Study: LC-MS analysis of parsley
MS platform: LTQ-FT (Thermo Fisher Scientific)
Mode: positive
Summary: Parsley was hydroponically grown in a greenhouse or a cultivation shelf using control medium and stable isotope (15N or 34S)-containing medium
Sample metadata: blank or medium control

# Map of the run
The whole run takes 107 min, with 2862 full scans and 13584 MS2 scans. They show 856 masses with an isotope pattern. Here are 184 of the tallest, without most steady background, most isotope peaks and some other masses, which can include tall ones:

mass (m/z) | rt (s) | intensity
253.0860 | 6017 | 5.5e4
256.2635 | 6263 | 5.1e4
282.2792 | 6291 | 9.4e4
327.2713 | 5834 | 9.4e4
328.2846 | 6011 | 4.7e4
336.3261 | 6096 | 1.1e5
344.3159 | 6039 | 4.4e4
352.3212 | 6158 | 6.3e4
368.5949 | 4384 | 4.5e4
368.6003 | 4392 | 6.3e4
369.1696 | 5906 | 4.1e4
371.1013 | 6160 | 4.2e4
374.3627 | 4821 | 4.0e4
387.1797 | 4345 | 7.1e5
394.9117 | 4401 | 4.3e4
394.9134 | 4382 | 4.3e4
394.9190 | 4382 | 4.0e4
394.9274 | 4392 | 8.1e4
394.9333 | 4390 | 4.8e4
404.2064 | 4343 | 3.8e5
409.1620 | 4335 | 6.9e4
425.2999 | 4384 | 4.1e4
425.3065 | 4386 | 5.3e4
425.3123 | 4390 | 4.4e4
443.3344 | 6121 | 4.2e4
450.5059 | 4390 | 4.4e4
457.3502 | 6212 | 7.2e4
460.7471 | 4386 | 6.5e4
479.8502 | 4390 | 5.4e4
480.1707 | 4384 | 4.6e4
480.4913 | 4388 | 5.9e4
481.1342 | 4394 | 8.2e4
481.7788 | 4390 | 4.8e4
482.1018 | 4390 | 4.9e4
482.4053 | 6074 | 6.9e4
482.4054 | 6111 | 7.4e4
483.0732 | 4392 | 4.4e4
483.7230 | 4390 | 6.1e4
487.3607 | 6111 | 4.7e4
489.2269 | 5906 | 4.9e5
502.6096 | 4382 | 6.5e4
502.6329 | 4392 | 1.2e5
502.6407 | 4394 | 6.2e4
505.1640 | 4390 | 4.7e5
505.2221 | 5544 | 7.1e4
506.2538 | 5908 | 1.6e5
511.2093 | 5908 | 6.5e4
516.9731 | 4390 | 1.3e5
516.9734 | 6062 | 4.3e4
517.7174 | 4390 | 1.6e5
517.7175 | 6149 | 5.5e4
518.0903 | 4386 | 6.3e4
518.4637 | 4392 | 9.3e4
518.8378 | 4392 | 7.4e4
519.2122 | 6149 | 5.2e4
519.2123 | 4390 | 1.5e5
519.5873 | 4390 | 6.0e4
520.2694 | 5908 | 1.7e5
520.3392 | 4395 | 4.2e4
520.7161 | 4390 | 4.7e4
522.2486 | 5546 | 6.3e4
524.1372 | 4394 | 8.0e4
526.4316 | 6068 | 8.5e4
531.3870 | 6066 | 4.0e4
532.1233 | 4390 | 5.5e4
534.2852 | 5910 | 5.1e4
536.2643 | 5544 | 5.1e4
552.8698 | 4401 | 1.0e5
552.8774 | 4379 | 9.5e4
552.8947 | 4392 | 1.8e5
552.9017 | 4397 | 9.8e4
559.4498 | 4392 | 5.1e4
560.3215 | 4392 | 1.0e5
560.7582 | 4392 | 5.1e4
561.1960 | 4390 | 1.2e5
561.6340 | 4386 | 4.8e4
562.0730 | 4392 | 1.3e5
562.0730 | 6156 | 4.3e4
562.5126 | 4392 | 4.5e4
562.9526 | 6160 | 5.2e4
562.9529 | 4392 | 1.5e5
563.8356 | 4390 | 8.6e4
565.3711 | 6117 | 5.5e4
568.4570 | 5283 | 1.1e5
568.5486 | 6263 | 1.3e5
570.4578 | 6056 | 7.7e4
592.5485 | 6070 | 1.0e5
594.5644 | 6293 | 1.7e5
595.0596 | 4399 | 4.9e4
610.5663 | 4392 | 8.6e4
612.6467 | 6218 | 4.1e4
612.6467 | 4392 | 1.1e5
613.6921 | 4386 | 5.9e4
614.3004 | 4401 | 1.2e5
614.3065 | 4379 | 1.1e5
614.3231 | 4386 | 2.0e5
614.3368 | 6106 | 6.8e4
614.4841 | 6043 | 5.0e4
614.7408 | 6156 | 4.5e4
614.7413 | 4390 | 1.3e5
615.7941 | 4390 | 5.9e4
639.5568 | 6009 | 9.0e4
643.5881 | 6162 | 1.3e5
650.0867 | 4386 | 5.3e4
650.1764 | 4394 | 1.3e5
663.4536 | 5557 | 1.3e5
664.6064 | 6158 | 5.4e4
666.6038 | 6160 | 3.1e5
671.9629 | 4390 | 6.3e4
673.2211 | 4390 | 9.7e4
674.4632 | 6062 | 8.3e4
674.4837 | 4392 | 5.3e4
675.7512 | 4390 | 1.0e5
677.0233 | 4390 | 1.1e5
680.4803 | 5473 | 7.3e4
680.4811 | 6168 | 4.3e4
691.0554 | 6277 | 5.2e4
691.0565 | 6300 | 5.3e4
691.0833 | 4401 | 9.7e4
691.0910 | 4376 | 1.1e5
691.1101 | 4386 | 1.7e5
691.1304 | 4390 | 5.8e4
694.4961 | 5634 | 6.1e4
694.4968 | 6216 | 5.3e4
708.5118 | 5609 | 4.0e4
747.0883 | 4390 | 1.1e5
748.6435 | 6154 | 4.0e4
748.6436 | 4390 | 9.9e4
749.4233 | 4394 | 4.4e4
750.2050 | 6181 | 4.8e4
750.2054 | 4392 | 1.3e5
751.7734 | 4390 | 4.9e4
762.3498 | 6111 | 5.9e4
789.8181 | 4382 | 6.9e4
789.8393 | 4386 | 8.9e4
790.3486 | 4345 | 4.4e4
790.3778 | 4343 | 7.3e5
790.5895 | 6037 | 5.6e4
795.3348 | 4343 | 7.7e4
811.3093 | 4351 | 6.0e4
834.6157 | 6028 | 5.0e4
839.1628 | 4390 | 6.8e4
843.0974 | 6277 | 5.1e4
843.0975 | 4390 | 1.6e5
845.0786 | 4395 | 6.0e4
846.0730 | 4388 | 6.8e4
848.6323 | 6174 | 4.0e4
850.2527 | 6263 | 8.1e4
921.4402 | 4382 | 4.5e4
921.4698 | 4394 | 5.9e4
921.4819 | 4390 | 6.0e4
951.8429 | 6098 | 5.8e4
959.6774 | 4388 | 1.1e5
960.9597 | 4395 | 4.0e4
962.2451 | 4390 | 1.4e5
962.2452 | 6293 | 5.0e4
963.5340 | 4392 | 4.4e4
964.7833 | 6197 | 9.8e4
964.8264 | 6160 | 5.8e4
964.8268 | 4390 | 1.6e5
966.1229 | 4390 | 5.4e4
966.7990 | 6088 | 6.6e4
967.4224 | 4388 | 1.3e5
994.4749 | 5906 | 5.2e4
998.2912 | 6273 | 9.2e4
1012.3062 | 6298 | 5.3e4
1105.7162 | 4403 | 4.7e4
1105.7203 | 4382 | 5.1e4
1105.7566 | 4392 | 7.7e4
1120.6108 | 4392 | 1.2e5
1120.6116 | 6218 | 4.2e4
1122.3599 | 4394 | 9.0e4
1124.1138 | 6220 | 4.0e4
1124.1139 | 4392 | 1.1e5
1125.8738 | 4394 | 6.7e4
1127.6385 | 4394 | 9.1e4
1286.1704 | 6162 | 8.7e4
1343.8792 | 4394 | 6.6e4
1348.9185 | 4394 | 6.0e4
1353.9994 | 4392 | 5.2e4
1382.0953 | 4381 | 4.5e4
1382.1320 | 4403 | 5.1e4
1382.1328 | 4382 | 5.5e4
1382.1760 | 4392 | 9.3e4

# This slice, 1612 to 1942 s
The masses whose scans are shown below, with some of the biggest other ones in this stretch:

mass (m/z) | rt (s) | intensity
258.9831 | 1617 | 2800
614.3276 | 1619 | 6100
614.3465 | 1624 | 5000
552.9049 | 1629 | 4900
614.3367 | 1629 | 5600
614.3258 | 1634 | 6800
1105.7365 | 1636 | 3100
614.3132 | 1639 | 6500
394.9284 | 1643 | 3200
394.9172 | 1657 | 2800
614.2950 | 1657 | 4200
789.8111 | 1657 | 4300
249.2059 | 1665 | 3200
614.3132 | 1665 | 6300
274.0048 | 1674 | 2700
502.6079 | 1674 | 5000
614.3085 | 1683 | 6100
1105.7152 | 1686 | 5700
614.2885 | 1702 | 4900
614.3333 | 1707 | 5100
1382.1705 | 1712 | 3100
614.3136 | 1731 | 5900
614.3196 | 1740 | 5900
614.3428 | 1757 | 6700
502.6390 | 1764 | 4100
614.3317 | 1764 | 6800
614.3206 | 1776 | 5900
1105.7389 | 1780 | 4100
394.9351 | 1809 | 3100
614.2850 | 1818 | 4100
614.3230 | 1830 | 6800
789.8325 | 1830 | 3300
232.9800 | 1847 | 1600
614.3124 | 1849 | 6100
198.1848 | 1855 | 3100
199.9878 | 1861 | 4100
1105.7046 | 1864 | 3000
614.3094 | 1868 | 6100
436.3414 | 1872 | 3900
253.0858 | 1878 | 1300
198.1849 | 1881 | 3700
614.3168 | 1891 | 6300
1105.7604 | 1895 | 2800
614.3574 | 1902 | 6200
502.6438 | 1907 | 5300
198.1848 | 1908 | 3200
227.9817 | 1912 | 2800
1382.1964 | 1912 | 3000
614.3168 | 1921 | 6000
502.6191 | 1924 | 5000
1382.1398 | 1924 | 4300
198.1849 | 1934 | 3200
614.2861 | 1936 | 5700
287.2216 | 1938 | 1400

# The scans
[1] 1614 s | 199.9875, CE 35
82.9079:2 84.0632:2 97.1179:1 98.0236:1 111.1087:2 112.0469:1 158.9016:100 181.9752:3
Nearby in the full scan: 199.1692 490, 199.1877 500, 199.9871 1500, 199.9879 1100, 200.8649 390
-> Likely inorganic or metal-containing ion. (p = 0.65) The spectrum may be mixed.

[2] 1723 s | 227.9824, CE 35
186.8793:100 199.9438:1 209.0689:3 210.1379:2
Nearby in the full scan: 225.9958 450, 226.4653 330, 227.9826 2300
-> Likely inorganic or metal-containing ion. (p = 0.65)

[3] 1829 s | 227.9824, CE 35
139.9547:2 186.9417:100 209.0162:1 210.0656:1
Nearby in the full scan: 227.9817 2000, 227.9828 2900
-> Likely inorganic or metal-containing ion. (p = 0.65)

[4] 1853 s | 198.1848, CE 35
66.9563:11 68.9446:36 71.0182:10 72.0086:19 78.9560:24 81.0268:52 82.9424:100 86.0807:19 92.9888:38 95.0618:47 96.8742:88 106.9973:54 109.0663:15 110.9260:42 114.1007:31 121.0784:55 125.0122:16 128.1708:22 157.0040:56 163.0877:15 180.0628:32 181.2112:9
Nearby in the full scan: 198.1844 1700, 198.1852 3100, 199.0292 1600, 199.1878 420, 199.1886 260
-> Tentative composition C12H24NO+. Much of the strong signal is not assigned to this ion.

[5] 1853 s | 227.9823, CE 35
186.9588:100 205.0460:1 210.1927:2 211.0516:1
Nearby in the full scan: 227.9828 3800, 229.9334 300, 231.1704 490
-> Likely inorganic or metal-containing ion. (p = 0.65)

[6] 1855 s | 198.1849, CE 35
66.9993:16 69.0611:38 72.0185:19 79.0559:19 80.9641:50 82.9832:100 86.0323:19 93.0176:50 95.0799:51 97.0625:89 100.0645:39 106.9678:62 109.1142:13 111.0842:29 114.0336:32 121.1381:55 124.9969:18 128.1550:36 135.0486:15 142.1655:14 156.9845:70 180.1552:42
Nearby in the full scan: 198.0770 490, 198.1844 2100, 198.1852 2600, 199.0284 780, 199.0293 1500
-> Tentative composition C12H24NO+. Much of the strong signal is not assigned to this ion. The spectrum may be mixed.

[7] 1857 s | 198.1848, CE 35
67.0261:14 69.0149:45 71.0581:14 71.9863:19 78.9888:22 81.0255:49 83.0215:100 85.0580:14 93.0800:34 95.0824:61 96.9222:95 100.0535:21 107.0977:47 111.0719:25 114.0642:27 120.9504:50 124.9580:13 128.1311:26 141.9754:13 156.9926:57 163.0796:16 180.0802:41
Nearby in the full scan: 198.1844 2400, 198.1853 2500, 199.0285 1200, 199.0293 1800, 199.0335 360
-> Tentative composition C12H24NO+. Much of the strong signal is not assigned to this ion. The spectrum may be mixed.

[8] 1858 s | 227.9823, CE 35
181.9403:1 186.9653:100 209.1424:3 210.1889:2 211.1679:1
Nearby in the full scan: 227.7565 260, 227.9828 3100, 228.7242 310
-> Likely inorganic or metal-containing ion. (p = 0.65)

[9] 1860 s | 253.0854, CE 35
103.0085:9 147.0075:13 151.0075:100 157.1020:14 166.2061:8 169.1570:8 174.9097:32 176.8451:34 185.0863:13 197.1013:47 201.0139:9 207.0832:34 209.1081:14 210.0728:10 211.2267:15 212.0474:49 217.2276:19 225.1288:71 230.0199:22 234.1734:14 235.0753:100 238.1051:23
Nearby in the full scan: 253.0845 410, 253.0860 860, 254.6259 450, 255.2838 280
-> Tentative composition C16H13O3+. Much of the strong signal is not assigned to this ion.

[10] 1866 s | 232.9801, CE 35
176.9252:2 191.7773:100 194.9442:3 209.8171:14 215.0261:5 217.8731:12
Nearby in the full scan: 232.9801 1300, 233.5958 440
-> Likely inorganic or metal-containing ion. This scan alone may not settle the call. (p = 0.78)

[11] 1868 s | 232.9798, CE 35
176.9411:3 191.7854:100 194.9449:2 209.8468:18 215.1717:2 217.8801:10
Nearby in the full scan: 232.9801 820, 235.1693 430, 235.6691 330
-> Likely inorganic or metal-containing ion. (p = 0.80)

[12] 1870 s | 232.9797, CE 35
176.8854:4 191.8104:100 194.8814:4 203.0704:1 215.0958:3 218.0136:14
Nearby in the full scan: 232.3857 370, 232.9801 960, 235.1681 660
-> Likely inorganic or metal-containing ion. (p = 0.80)

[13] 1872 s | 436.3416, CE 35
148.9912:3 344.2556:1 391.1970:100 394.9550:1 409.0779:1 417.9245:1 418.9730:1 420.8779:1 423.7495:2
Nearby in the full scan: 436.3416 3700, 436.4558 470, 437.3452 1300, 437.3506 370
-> Tentative composition C26H46NO4+. Much of the strong signal is not assigned to this ion.

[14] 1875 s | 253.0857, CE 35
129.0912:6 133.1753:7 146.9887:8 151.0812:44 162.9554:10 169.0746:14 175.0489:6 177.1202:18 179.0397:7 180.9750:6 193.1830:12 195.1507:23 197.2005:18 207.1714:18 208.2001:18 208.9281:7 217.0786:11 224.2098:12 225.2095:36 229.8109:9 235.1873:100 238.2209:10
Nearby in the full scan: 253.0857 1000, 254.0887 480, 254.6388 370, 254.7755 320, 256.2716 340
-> By mass alone: 129.0912 C7H13O2+. No formula scored well. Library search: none.

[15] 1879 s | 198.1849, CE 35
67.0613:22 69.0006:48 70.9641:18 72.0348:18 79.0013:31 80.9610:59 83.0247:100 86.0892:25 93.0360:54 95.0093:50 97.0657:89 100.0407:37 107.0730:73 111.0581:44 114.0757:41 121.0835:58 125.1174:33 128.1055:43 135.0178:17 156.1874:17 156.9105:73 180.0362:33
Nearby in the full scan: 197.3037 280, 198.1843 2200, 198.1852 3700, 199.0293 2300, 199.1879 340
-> Tentative composition C12H24NO+. Much of the strong signal is not assigned to this ion.

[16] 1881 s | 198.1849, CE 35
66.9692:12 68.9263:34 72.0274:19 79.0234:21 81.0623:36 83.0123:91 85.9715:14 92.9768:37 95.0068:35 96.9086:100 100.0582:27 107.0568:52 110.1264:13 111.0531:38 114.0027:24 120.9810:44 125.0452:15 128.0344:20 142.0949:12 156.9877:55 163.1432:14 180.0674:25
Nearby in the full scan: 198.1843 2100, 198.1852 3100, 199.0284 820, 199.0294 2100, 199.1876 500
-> Tentative composition C12H24NO+. Much of the strong signal is not assigned to this ion.

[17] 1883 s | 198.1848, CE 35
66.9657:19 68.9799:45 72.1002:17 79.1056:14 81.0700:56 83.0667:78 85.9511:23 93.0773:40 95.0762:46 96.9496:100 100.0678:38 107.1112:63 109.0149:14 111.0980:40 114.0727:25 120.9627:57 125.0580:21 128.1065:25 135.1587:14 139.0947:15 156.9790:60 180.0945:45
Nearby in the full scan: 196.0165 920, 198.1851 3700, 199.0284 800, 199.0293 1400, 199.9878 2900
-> Tentative composition C12H24NO+. Much of the strong signal is not assigned to this ion.

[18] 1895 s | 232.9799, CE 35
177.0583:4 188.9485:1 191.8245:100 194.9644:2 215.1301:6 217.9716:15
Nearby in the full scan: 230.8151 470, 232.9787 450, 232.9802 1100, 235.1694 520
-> Likely inorganic or metal-containing ion. This scan alone may not settle the call. (p = 0.78)

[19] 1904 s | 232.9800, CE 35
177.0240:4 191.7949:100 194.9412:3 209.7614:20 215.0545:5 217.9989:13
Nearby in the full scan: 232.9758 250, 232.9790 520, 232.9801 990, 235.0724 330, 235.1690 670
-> Likely inorganic or metal-containing ion. (p = 0.80)

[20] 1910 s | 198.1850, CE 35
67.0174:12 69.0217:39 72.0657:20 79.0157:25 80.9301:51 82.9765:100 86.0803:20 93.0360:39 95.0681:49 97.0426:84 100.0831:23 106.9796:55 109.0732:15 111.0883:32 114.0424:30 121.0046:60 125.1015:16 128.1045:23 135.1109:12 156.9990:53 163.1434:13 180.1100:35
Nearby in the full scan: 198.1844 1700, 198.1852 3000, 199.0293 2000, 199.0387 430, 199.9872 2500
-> Tentative composition C12H24NO+. This spectrum alone may not be enough to confirm it. Much of the strong signal is not assigned to this ion.

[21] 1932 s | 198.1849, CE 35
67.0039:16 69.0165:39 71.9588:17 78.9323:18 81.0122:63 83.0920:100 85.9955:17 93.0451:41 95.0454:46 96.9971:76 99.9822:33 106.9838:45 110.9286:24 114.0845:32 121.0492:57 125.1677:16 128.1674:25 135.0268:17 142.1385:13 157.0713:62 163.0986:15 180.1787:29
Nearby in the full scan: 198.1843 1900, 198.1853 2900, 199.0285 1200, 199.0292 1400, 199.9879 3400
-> Tentative composition C12H24NO+. Much of the strong signal is not assigned to this ion.

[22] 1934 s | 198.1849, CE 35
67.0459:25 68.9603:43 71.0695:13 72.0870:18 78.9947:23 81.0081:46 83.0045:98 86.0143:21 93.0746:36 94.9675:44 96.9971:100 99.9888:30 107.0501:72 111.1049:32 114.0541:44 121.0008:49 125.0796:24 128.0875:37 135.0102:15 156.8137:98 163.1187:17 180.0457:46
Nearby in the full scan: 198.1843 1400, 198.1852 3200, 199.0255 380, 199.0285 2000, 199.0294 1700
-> Tentative composition C12H24NO+. Much of the strong signal is not assigned to this ion.

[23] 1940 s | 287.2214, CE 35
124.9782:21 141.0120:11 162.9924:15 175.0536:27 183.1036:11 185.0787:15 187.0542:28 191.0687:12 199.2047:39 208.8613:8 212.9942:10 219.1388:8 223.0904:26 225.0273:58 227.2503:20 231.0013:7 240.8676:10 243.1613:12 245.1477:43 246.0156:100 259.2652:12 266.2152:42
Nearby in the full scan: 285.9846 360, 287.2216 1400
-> Tentative composition C16H31O4+. Much of the strong signal is not assigned to this ion.

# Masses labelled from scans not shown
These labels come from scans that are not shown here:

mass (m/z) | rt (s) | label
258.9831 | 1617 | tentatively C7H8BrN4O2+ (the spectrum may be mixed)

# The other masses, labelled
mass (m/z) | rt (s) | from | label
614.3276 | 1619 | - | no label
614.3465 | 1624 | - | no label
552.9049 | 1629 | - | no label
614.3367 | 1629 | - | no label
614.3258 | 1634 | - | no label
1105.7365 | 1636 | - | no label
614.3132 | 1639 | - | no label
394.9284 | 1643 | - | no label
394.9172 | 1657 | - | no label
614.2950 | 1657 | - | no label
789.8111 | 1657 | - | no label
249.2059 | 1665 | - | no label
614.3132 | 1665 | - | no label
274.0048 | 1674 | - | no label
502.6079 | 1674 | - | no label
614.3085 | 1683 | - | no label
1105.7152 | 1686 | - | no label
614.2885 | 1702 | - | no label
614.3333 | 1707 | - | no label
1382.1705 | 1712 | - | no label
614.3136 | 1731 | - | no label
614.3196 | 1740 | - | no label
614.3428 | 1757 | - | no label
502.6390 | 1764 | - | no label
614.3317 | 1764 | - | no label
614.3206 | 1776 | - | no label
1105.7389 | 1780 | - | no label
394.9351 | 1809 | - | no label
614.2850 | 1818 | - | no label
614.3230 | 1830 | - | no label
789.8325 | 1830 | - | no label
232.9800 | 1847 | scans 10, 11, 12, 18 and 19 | probably an inorganic or metal-containing ion
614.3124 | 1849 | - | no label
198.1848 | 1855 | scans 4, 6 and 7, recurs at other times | tentatively C12H24NO+ (the spectrum may be mixed) (perhaps background, or a peak's tail)
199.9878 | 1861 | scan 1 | probably an inorganic or metal-containing ion
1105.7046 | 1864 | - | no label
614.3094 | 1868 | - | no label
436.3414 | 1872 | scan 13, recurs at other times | tentatively C26H46NO4+ (the spectrum may be mixed) (perhaps background, or a peak's tail)
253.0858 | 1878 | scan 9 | tentatively C16H13O3+ (the spectrum may be mixed)
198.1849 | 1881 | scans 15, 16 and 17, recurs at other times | tentatively C12H24NO+ (the spectrum may be mixed) (perhaps background, or a peak's tail)
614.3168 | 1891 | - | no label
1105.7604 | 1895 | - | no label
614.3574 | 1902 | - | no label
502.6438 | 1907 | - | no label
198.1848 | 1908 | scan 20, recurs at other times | tentatively C12H24NO+ (the spectrum may be mixed) (perhaps background, or a peak's tail)
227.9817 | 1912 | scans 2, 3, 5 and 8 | probably an inorganic or metal-containing ion
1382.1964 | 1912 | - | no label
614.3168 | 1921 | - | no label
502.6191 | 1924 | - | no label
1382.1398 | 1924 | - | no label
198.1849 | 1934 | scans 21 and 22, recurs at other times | tentatively C12H24NO+ (the spectrum may be mixed) (perhaps background, or a peak's tail)
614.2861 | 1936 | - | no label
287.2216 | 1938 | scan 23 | tentatively C16H31O4+ (the spectrum may be mixed)